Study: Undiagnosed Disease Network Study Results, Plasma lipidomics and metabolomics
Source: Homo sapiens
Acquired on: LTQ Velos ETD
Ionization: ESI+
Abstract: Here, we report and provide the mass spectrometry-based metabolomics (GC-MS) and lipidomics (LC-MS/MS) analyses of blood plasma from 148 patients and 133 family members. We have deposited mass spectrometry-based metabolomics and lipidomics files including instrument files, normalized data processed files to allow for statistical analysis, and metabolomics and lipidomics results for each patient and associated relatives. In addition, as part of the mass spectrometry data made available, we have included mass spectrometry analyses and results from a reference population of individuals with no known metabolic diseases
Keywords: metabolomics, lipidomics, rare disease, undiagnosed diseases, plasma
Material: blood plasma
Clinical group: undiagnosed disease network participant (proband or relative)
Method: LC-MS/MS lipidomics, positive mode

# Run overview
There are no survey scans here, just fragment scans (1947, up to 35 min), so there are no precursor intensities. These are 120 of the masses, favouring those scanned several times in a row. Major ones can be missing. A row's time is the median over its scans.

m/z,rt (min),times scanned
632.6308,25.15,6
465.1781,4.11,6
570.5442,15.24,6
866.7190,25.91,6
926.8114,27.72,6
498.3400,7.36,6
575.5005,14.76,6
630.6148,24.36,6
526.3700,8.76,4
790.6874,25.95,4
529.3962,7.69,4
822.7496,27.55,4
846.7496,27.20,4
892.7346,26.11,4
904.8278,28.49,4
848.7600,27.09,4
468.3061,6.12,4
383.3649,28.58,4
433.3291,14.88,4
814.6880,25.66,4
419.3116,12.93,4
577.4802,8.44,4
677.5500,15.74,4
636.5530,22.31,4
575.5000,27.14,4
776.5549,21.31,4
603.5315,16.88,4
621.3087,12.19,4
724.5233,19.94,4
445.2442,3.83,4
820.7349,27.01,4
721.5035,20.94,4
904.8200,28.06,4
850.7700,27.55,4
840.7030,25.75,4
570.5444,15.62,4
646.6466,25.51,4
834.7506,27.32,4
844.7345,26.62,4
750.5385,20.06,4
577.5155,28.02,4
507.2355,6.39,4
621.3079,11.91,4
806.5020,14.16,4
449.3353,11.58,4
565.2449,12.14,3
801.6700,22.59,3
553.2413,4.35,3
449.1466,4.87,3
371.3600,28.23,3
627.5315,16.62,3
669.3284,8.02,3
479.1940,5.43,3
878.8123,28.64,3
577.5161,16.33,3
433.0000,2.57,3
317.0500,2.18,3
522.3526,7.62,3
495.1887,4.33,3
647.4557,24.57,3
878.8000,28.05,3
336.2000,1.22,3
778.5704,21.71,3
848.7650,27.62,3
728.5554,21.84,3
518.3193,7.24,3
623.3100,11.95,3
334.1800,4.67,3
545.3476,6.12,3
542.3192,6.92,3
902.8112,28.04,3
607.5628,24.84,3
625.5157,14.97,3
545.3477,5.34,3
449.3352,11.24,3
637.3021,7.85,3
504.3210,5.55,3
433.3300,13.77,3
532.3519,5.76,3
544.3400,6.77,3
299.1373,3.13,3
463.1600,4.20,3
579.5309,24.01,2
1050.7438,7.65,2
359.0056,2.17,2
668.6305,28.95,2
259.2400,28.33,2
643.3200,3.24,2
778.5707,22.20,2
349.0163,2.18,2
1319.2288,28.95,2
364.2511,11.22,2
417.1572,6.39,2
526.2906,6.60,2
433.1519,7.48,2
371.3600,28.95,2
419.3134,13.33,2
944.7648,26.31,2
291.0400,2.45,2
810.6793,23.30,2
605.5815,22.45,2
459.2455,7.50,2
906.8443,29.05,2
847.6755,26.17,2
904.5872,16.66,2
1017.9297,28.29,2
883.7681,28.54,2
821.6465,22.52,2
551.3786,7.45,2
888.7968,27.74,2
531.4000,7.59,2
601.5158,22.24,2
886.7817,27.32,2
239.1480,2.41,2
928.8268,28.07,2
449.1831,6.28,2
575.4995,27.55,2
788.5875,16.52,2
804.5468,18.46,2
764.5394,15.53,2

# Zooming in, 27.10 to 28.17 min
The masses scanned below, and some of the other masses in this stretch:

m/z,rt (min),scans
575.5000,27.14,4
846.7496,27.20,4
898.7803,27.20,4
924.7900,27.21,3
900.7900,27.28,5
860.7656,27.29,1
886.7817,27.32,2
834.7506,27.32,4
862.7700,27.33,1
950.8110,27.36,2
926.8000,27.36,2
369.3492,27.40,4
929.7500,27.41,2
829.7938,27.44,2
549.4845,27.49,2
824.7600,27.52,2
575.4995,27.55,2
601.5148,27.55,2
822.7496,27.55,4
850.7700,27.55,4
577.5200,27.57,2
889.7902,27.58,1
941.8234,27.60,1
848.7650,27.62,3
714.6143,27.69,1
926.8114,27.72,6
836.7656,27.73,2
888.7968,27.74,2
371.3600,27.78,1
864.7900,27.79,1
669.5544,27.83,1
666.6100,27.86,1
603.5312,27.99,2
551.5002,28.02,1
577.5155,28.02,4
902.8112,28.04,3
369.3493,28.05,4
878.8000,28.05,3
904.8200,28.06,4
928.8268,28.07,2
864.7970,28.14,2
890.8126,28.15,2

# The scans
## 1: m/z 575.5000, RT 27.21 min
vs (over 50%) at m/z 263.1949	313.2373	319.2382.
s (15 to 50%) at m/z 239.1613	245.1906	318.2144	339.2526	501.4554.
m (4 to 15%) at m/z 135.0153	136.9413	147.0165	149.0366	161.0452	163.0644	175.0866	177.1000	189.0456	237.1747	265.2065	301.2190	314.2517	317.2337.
Best ion formula, uncertain: C37H67O4+. This scan alone may not settle the call.

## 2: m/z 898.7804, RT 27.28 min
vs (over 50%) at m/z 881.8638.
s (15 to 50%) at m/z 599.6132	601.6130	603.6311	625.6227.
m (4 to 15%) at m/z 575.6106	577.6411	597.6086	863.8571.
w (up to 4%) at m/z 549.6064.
Best ion formula, uncertain: C57H104NO6+. This scan alone may not settle the call.

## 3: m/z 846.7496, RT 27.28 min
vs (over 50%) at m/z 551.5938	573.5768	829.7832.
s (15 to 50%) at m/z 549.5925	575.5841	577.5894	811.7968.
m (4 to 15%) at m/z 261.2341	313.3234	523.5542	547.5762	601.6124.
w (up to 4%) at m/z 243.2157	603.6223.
Best ion formula, uncertain: C53H100NO6+.

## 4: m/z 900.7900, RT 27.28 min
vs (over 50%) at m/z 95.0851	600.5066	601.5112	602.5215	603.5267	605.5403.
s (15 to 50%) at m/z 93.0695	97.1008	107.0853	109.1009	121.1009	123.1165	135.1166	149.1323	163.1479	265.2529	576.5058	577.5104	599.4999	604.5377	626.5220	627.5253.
Best ion formula, uncertain: C57H104NO6+. What was isolated is the M+2 isotope of that ion.

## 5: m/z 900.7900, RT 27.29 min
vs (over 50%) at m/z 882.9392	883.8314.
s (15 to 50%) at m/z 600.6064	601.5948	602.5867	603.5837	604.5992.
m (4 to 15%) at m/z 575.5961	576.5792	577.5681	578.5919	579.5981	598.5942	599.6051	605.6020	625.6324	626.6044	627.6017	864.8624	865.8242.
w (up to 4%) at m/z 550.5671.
Best ion formula, uncertain: C57H104NO6+. What was isolated is the M+2 isotope of that ion.

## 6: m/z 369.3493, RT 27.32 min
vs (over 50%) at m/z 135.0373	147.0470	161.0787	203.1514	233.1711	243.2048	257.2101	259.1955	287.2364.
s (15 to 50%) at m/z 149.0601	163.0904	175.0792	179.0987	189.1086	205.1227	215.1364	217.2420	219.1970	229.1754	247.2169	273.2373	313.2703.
Composition C27H45+; not identified further. This scan alone may not settle the call. Some main peaks are unassigned, so the spectrum may be mixed.

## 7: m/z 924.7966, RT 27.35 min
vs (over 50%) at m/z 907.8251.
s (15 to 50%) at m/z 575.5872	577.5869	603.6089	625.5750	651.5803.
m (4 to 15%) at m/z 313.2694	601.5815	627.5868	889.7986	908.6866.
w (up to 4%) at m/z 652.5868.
Best ion formula, uncertain: C59H106NO6+.

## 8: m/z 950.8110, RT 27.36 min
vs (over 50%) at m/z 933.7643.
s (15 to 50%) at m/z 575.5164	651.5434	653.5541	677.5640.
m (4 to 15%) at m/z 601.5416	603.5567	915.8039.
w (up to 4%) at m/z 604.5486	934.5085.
Best ion formula, uncertain: C61H108NO6+. This scan alone may not settle the call.

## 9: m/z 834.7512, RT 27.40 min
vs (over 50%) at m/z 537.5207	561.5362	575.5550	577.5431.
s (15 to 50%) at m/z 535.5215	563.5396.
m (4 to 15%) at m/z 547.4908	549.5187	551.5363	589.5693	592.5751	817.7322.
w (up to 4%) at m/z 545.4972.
Best ion formula, uncertain: C52H100NO6+. This scan alone may not settle the call.

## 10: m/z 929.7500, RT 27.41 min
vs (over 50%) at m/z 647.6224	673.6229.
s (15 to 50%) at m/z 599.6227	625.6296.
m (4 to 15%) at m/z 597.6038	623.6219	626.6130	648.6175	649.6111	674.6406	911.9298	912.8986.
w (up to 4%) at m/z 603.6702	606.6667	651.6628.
Composition C59H102NaO6+; not identified further. This scan alone may not settle the call.

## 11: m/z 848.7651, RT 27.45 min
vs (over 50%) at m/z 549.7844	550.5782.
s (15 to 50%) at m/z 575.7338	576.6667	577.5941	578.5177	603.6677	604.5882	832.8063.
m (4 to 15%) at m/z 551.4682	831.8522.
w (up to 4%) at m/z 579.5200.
Best ion formula, uncertain: C53H102NO6+.

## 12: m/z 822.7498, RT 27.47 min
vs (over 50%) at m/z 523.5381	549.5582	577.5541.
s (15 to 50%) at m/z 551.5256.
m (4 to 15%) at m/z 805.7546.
Best ion formula, uncertain: C51H100NO6+.
Peaks: 549.5582 C37H73O2+; 577.5541 C38H73O3+

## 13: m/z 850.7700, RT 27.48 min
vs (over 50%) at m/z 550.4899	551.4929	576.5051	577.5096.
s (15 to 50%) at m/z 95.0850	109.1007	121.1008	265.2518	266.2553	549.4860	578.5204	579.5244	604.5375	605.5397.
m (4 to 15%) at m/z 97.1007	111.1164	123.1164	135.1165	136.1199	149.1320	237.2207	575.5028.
Best ion formula, uncertain: C53H102NO6+. What was isolated is the M+2 isotope of that ion.

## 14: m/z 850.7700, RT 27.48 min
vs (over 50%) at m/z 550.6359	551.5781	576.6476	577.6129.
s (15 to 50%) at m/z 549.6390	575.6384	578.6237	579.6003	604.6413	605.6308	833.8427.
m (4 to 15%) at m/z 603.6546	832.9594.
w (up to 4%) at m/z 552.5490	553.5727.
Best ion formula, uncertain: C53H102NO6+. What was isolated is the M+2 isotope of that ion.

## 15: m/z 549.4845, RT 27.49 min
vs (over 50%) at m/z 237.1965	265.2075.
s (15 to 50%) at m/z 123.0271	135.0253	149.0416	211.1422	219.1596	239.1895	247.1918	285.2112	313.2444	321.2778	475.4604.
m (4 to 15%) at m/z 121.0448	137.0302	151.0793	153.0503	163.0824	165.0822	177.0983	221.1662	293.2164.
Composition C35H65O4+; not identified further. This scan alone may not settle the call.

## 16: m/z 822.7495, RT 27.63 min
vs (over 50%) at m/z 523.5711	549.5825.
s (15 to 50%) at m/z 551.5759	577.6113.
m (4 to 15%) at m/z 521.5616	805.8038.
Best ion formula, uncertain: C51H100NO6+. Likely class: Glycerolipids. This scan alone may not settle the call.
Peaks: 551.5759 C37H75O2+

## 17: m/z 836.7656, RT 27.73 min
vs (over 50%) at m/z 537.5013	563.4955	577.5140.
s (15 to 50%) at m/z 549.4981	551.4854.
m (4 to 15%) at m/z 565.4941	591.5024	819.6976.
Best ion formula, uncertain: C52H102NO6+. This scan alone may not settle the call.

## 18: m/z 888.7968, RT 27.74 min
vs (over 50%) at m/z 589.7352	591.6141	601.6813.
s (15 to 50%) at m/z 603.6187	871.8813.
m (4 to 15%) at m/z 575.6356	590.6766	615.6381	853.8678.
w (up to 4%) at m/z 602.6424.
Best ion formula, uncertain: C56H106NO6+.

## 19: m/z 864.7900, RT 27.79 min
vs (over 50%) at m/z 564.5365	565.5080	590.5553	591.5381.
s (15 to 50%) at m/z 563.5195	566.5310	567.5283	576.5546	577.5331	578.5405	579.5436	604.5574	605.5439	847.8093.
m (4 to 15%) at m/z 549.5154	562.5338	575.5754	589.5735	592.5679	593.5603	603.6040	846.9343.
Best ion formula, uncertain: C54H104NO6+. What was isolated is the M+2 isotope of that ion.

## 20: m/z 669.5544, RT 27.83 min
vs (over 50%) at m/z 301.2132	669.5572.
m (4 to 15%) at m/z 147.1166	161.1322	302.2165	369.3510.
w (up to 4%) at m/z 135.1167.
Tentatively the lipid CE 18:3 (C45H74O2, [M+Na]+).
Peaks: 147.1166 C11H15+; 161.1322 C12H17+; 301.2132 C18H30NaO2+; 369.3510 C27H45+; 669.5572 C45H74NaO2+ (precursor)

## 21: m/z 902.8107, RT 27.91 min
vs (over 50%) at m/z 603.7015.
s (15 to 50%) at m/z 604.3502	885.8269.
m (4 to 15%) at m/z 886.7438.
Best ion formula, uncertain: C57H108NO6+. This scan alone may not settle the call.

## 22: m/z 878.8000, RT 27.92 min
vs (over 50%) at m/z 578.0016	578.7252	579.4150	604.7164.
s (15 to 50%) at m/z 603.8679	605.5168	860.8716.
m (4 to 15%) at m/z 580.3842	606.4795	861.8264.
Best ion formula, uncertain: C55H106NO6+. What was isolated is the M+2 isotope of that ion.

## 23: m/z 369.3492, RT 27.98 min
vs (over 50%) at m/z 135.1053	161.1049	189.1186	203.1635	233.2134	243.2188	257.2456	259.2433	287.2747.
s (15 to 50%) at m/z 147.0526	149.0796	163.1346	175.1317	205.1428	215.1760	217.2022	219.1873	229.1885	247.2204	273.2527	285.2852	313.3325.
Best ion formula, uncertain: C27H45+. This scan alone may not settle the call. Some main peaks are unassigned, so the spectrum may be mixed.

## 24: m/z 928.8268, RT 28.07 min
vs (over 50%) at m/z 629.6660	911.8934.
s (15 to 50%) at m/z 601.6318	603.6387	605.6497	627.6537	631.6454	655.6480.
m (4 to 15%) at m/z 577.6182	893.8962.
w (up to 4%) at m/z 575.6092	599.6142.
Composition C59H110NO6+; not identified further. This scan alone may not settle the call.

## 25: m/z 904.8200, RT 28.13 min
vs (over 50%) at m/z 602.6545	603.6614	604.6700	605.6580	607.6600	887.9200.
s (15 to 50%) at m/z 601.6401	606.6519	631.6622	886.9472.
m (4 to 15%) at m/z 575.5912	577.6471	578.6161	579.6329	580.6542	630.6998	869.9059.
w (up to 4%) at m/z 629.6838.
Best ion formula, uncertain: C57H108NO6+. What was isolated is the M+2 isotope of that ion.

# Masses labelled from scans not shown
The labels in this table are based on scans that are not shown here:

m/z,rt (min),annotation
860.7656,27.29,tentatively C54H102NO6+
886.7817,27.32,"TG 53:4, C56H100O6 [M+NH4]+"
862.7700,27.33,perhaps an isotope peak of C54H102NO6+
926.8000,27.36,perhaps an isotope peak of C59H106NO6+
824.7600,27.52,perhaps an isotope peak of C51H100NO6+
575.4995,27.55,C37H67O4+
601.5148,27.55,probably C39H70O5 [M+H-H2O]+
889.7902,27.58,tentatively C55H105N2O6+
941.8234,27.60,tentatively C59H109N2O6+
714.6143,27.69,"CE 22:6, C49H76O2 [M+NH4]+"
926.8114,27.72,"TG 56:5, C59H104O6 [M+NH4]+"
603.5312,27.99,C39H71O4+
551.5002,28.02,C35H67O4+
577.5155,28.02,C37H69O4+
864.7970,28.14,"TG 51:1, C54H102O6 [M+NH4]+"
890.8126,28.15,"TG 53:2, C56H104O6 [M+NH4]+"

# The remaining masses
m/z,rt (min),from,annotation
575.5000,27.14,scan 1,tentatively C37H67O4+
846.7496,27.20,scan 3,tentatively C53H100NO6+
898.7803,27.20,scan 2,tentatively C57H104NO6+
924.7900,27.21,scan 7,tentatively C59H106NO6+
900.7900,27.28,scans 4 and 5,perhaps an isotope peak of C57H104NO6+
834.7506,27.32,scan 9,tentatively C52H100NO6+
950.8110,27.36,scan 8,tentatively C61H108NO6+
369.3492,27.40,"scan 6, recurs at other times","probably C27H45+ (the spectrum may be mixed) (perhaps background, or a peak's tail)"
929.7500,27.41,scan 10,probably C59H102NaO6+
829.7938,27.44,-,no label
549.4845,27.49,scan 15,probably C35H65O4+
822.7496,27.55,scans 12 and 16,tentatively C51H100NO6+
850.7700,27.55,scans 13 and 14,perhaps an isotope peak of C53H102NO6+
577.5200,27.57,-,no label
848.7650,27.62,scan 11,tentatively C53H102NO6+
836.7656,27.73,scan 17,tentatively C52H102NO6+
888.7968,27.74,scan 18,tentatively C56H106NO6+
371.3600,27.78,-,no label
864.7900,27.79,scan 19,perhaps an isotope peak of C54H104NO6+
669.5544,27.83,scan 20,"tentatively CE 18:3, C45H74O2 [M+Na]+"
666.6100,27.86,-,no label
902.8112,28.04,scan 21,tentatively C57H108NO6+
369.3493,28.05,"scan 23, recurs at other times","tentatively C27H45+ (the spectrum may be mixed) (perhaps background, or a peak's tail)"
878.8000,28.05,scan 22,perhaps an isotope peak of C55H106NO6+
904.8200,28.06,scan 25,perhaps an isotope peak of C57H108NO6+
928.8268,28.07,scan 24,probably C59H110NO6+